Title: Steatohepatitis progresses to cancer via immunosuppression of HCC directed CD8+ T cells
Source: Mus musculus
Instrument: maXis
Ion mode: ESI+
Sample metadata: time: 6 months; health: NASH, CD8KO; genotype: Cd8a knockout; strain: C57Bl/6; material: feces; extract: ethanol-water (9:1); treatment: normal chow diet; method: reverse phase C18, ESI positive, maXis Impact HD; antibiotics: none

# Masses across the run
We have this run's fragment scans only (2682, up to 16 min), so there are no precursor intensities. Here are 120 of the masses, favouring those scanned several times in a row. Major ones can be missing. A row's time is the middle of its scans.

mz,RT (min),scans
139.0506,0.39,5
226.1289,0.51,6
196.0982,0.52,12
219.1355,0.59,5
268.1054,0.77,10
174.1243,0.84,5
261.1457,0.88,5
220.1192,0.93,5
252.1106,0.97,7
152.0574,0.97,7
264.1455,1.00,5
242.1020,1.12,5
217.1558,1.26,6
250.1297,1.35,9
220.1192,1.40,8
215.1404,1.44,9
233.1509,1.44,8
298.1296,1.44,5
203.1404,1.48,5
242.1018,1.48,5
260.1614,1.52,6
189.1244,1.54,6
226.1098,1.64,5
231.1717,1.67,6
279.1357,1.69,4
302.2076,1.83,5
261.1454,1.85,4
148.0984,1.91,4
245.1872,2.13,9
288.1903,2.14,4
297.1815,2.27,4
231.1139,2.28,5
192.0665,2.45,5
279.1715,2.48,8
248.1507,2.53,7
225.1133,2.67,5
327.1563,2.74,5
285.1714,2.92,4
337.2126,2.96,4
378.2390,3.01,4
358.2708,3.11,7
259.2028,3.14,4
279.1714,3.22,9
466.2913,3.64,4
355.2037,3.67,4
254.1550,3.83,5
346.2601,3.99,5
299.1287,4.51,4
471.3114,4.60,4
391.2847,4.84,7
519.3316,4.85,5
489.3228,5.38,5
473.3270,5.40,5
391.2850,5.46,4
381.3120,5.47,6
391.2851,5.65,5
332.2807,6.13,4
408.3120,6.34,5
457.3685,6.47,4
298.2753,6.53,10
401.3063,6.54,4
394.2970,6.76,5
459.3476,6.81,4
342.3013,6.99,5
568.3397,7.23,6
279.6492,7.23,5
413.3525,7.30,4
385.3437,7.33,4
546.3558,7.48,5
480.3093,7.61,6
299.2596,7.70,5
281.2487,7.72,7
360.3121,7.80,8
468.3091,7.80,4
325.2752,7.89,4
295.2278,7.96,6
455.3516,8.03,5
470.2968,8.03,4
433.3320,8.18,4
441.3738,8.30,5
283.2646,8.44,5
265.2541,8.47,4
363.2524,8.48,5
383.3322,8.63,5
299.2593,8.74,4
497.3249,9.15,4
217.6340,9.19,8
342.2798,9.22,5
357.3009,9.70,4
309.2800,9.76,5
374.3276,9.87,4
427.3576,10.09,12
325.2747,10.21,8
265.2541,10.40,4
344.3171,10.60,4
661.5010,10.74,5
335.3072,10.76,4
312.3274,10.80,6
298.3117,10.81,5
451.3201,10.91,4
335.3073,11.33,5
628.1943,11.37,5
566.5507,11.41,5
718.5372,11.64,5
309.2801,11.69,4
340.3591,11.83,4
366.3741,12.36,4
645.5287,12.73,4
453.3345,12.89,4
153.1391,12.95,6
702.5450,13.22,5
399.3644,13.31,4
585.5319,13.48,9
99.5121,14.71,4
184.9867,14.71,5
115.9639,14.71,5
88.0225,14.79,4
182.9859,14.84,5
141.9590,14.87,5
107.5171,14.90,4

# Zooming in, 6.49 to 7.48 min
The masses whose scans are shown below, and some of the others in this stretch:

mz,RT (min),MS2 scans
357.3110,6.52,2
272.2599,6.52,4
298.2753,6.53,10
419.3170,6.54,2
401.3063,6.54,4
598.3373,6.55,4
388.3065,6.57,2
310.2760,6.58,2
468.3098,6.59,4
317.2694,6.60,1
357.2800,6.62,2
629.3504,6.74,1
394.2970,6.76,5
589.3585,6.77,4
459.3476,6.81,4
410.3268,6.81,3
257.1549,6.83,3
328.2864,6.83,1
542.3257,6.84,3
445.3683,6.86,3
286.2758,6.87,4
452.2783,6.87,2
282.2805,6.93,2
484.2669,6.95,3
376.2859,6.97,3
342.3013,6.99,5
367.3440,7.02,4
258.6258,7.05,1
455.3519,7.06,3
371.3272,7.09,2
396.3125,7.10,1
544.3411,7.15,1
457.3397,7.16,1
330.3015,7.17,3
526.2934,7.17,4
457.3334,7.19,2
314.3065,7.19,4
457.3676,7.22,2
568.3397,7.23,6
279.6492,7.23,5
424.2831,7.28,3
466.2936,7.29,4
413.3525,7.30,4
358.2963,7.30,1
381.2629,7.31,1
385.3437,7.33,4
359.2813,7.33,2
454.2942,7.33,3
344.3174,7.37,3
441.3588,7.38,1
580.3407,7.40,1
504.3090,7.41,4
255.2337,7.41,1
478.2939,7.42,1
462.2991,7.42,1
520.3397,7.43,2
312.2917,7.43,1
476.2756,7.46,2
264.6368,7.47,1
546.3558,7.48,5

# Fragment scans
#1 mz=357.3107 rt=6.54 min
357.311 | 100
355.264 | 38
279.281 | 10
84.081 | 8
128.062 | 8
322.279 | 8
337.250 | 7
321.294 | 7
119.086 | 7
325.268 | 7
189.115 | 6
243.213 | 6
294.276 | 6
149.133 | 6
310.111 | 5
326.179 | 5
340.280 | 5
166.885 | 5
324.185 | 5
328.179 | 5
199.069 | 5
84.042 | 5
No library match. No confident formula. Low-mass fragments fit 149.133 C11H17+, 119.086 C9H11+, 84.081 C5H10N+. Often a marker: 84.081 (lysine or pipecolate immonium); isomers are possible.

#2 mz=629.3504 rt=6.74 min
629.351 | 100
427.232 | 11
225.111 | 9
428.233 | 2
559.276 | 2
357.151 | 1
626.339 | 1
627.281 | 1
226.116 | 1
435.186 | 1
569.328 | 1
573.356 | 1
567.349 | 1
Tentative composition C30H54NaO12+. (p = 0.76).
Fragment ions:
225.111 C10H18NaO4+
357.151 C15H26NaO8+
559.276 C25H44NaO12+ loss of C5H10
567.349 C29H52NaO9+ loss of CH2O3
569.328 C28H50NaO10+ loss of C2H4O2
629.351 precursor

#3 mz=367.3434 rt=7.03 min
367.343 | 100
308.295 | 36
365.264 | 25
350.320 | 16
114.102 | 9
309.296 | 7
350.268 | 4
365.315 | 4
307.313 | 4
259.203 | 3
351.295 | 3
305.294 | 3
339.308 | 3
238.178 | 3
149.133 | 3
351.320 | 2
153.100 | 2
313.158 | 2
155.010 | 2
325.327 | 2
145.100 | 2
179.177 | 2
Ion formula C21H43N4O+; adduct and structure open. (p = 0.92).
Fragment ions:
114.102 C5H12N3+
149.133 C11H17+
305.294 C20H37N2+ loss of CH6N2O
307.313 C20H39N2+ loss of CH4N2O
308.295 C20H38NO+ loss of CH5N3
350.320 C21H40N3O+ loss of NH3
367.343 precursor

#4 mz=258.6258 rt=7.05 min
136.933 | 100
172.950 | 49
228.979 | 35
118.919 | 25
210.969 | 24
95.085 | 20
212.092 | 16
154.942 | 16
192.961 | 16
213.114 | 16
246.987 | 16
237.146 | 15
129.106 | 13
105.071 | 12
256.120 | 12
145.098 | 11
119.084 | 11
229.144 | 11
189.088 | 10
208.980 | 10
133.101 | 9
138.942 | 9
Likely inorganic or metal-containing ion. A better scan would help confirm this. (p = 0.70)

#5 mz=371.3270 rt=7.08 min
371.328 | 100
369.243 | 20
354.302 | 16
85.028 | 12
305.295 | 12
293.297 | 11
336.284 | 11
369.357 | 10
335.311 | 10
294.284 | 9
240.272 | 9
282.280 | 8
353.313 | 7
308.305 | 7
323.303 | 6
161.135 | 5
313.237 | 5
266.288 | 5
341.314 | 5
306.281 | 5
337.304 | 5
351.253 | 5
Tentative composition C21H43N2O3+.

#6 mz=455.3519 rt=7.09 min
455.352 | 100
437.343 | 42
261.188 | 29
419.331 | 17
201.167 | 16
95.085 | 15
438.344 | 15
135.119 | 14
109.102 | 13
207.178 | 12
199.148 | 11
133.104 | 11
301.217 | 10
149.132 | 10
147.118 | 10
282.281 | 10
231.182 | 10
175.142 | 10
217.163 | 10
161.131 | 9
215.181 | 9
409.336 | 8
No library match. No confident formula. Precursor loses H2O to 437.343, 2 H2O to 419.331. Low-mass fragments fit 147.118 C11H15+, 109.102 C8H13+.

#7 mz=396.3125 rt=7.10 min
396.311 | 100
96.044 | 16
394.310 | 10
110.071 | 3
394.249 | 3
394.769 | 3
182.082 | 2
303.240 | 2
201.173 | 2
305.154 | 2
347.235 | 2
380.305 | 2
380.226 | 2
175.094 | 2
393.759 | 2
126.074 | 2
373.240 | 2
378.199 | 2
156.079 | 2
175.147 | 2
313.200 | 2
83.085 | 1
Tentative composition C23H42NO4+.

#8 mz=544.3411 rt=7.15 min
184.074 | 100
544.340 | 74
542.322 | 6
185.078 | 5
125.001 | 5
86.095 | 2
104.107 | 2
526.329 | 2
Tentatively the lipid LPC 20:4 (C28H50NO7P, [M+H]+). (p = 0.53).
Fragment ions:
125.001 C2H6O4P+
184.074 C5H15NO4P+
544.340 precursor

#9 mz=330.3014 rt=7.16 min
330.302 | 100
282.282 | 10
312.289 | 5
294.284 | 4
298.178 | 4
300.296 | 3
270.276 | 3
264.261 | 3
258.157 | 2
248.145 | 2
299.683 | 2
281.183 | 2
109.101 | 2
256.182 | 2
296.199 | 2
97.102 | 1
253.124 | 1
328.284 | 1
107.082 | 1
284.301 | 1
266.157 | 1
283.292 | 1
Ion formula C19H40NO3+; adduct and structure open.

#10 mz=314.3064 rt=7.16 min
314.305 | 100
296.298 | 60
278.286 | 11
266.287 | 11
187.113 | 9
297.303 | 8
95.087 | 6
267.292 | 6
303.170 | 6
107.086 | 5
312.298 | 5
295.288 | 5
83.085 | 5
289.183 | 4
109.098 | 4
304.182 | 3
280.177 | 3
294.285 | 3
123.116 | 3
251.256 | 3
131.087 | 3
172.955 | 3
C19H40NO2+; most likely C19H39NO2 as [M+H]+. No structure assigned. (p = 0.79).
Fragment ions:
83.085 C6H11+
95.087 C7H11+
107.086 C8H11+
123.116 C9H15+
278.286 C19H36N+ loss of 2 H2O
296.298 C19H38NO+ loss of H2O
314.305 precursor

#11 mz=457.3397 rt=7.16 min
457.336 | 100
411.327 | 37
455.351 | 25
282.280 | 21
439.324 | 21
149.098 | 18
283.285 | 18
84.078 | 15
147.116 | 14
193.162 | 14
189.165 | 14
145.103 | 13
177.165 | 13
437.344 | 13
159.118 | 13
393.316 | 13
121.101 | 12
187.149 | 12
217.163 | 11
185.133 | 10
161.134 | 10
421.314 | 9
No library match. No confident formula. Low-mass fragments fit 161.134 C12H17+, 159.118 C12H15+, 149.098 C10H13O+.

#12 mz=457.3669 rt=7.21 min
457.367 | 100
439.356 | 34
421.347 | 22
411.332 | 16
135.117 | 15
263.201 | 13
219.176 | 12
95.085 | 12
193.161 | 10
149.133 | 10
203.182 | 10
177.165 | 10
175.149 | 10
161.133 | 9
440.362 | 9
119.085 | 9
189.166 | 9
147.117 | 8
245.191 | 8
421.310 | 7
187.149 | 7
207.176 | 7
C30H49O3+; most likely C30H48O3 as [M+H]+. No structure assigned. (p = 0.86).
Fragment ions:
95.085 C7H11+
119.085 C9H11+
135.117 C10H15+
147.117 C11H15+
149.133 C11H17+
161.133 C12H17+
175.149 C13H19+
177.165 C13H21+
187.149 C14H19+
189.166 C14H21+
207.176 C14H23O+
219.176 C15H23O+
245.191 C17H25O+
263.201 C17H27O2+ loss of C13H22O
421.347 C30H45O+ loss of 2 H2O
439.356 C30H47O2+ loss of H2O
457.367 precursor

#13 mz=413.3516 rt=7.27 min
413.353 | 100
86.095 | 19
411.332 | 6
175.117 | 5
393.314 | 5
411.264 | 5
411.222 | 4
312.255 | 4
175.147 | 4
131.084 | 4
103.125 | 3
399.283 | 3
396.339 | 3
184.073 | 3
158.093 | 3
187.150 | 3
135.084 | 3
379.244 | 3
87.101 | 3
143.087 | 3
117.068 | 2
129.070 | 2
Ion formula C22H45N4O3+; adduct and structure open. A better scan would help confirm this.

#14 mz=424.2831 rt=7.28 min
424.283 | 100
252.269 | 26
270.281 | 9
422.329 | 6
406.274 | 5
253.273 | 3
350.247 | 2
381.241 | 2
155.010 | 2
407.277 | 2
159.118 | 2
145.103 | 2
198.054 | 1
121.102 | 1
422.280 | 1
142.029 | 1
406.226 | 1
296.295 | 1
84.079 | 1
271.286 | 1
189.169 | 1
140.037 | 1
Likely the lipid LPE O-15:1 (C20H42NO6P, [M+H]+). (p = 0.74).
Fragment ions:
121.102 C9H13+
145.103 C11H13+
155.010 C3H8O5P+
159.118 C12H15+
252.269 C17H34N+ loss of C3H9O6P
270.281 C17H36NO+ loss of C3H7O5P
296.295 C19H38NO+ loss of CH5O5P
350.247 C17H37NO4P+ loss of C3H6O2
381.241 C18H38O6P+ loss of C2H5N
406.274 C20H41NO5P+ loss of H2O
424.283 precursor

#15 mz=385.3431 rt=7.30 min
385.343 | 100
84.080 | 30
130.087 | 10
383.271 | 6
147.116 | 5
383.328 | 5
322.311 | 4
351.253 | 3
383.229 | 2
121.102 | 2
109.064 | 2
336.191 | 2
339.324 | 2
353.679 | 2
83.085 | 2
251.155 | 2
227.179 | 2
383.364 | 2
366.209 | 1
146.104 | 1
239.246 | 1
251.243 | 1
Tentatively Lys-C16:0, CCCCCCCCCCCCCCCC(=O)NC(CCCCN)C(=O)O or a related isomer (C22H44N2O3, [M+H]+). (p = 0.68).
Fragment ions:
83.085 C6H11+
84.080 C5H10N+
109.064 C7H9O+
121.102 C9H13+
130.087 C6H12NO2+
322.311 C21H40NO+ loss of CH5NO2
385.343 precursor
Ranked candidates for C22H44N2O3 [M+H]+:
Lys-C16:0, CCCCCCCCCCCCCCCC(=O)NC(CCCCN)C(=O)O: 0.22
2-amino-6-(hexadecanoylamino)hexanoic acid, CCCCCCCCCCCCCCCC(=O)NCCCCC(N)C(=O)O: 0.07
not listed: 0.71

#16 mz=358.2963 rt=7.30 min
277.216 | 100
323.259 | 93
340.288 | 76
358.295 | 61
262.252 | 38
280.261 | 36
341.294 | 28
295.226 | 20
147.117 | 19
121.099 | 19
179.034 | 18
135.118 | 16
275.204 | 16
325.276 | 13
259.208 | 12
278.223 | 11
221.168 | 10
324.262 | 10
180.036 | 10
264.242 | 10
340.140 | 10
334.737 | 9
Ion formula C20H40NO4+; adduct and structure open. (p = 0.96).
Fragment ions:
135.118 C10H15+
147.117 C11H15+
259.208 C18H27O+
262.252 C18H32N+
277.216 C18H29O2+
295.226 C18H31O3+
323.259 C20H35O3+ loss of H2O + NH3
340.288 C20H38NO3+ loss of H2O
358.295 precursor

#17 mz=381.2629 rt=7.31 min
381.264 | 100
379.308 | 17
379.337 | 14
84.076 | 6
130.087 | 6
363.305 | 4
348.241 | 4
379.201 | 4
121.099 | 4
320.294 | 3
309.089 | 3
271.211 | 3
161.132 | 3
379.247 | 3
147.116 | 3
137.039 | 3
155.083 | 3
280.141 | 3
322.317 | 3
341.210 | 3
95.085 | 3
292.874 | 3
Tentative composition C20H38NaO5+. Another ion of the same compound would help confirm this.

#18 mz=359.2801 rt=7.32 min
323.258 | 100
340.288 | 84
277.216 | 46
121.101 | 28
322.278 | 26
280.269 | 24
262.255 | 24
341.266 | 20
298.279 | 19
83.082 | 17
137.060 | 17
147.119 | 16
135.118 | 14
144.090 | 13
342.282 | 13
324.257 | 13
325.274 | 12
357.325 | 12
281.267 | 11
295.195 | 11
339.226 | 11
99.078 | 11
Tentative composition C20H39O5+.

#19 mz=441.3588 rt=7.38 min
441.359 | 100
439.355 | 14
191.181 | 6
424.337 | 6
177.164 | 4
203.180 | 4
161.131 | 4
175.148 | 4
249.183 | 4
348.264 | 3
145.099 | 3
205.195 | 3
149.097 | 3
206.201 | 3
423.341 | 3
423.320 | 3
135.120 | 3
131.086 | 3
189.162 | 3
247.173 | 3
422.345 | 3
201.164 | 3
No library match. No confident formula. Low-mass fragments fit 131.086 C10H11+.

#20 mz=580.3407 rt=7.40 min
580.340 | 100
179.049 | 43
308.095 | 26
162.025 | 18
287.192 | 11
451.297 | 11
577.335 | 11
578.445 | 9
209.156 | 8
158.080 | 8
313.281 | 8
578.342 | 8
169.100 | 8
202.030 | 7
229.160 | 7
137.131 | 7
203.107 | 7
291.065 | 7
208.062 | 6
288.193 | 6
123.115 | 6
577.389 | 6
C30H50N3O6S+; most likely C30H49N3O6S as [M+H]+. No structure assigned. (p = 0.75).
Fragment ions:
169.100 C13H13+
203.107 C13H15O2+
208.062 C10H10NO4+
229.160 C16H21O+
288.193 C13H26N3O4+
580.340 precursor
Ranked candidates for C30H49N3O6S [M+H]+:
CC(C)=CCCC(C)=CCCC(C)=CCCC(C)=CCSCC(NC(=O)CCC(N)C(=O)O)C(=O)NCC(=O)O: 0.38
CC(C)=CCCC(C)=CCCC(C)=CCCC(C)=CCNC(CCC(=O)NC(CS)C(=O)NCC(=O)O)C(=O)O: 0.11
not listed: 0.51

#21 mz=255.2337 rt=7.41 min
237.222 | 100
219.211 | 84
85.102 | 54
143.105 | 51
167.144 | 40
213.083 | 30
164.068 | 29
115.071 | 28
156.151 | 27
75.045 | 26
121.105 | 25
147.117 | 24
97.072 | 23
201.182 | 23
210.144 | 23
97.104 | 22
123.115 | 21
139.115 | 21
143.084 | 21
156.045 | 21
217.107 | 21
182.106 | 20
C16H31O2+; most likely C16H30O2 as [M+H]+. No structure assigned.

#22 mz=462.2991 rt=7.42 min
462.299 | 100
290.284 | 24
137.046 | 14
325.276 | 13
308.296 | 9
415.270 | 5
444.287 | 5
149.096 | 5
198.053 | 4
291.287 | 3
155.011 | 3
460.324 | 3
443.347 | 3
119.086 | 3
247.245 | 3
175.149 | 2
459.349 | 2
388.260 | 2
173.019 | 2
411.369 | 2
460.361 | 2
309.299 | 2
Tentatively the lipid LPE O-18:3 (C23H44NO6P, [M+H]+). A better scan would help confirm this. (p = 0.54).
Fragment ions:
119.086 C9H11+
149.096 C10H13O+
155.011 C3H8O5P+
175.149 C13H19+
198.053 C5H13NO5P+
290.284 C20H36N+ loss of C3H9O6P
308.296 C20H38NO+ loss of C3H7O5P
325.276 C20H37O3+ loss of C3H8NO3P
388.260 C20H39NO4P+ loss of C3H6O2
444.287 C23H43NO5P+ loss of H2O
462.299 precursor

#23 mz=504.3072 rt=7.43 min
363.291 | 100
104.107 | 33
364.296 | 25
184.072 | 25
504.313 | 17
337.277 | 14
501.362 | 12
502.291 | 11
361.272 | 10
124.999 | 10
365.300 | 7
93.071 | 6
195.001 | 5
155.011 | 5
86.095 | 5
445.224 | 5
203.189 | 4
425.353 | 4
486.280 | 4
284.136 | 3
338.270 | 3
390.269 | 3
Tentative composition C25H47NO7P+. (p = 0.75).
Fragment ions:
93.071 C7H9+
104.107 C5H14NO+
124.999 C2H6O4P+
155.011 C3H8O5P+
361.272 C23H37O3+
363.291 C23H39O3+ loss of C2H8NO4P
504.313 precursor

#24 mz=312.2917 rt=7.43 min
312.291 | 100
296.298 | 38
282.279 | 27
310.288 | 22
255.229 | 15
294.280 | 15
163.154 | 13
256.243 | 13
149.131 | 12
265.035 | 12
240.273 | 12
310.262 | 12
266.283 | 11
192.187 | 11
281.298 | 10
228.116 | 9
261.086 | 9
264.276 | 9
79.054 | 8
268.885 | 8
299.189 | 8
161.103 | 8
Tentative composition C19H38NO2+.

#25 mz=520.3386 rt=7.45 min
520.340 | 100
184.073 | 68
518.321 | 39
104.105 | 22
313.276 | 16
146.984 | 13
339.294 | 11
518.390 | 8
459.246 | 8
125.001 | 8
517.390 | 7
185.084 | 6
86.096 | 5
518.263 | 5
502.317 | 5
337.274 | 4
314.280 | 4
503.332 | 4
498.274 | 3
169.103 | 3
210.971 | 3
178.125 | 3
C26H51NO7P+; most likely C26H50NO7P as [M+H]+. No structure assigned. (p = 0.77).
Fragment ions:
86.096 C5H12N+
125.001 C2H6O4P+
146.984 C4H4O4P+
169.103 C13H13+
184.073 C5H15NO4P+
313.276 C19H37O3+
337.274 C21H37O3+ loss of C5H14NO4P
520.340 precursor

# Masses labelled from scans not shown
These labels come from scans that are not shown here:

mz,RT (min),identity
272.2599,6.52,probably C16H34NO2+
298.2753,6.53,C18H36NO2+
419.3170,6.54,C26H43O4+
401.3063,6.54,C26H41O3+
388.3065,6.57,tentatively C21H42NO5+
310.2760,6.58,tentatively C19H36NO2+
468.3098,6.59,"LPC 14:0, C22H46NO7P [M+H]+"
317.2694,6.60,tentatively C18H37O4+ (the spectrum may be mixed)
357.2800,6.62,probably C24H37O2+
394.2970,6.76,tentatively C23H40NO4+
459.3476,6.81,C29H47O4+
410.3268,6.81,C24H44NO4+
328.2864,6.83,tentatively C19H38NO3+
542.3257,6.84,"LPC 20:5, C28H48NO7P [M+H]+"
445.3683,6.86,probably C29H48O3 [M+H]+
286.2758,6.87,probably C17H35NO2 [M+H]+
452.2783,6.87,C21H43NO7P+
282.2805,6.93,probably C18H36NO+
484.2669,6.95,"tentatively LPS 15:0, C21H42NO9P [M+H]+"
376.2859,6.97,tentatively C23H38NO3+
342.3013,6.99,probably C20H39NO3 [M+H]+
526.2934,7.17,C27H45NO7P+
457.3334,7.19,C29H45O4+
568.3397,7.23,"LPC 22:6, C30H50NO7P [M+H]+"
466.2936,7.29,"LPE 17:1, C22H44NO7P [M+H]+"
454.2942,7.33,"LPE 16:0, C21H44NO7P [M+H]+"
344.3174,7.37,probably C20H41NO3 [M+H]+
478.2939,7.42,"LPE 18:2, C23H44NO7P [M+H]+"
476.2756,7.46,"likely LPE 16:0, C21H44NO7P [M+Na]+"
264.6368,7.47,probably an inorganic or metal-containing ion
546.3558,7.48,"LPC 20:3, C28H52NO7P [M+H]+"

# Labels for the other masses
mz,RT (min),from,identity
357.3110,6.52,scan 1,unknown
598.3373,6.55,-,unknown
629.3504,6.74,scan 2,tentatively C30H54NaO12+
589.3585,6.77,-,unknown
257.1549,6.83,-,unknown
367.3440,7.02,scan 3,C21H43N4O+
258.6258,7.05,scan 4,probably an inorganic or metal-containing ion
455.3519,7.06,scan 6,unknown
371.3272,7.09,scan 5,tentatively C21H43N2O3+
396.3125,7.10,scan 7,tentatively C23H42NO4+
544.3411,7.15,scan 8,"tentatively LPC 20:4, C28H50NO7P [M+H]+"
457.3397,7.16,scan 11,unknown
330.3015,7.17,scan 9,probably C19H40NO3+
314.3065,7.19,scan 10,probably C19H39NO2 [M+H]+
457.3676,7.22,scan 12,probably C30H48O3 [M+H]+
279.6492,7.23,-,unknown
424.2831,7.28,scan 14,"likely LPE O-15:1, C20H42NO6P [M+H]+"
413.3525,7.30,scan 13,probably C22H45N4O3+
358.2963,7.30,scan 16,C20H40NO4+
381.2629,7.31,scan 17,tentatively C20H38NaO5+
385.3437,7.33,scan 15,"tentatively Lys-C16:0 or an isomer, C22H44N2O3 [M+H]+"
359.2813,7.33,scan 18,tentatively C20H39O5+
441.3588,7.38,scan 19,unknown
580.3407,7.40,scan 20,probably C30H49N3O6S [M+H]+
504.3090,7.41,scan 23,tentatively C25H47NO7P+
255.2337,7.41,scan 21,probably C16H30O2 [M+H]+
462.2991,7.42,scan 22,"tentatively LPE O-18:3, C23H44NO6P [M+H]+"
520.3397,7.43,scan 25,probably C26H50NO7P [M+H]+
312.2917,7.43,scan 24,tentatively C19H38NO2+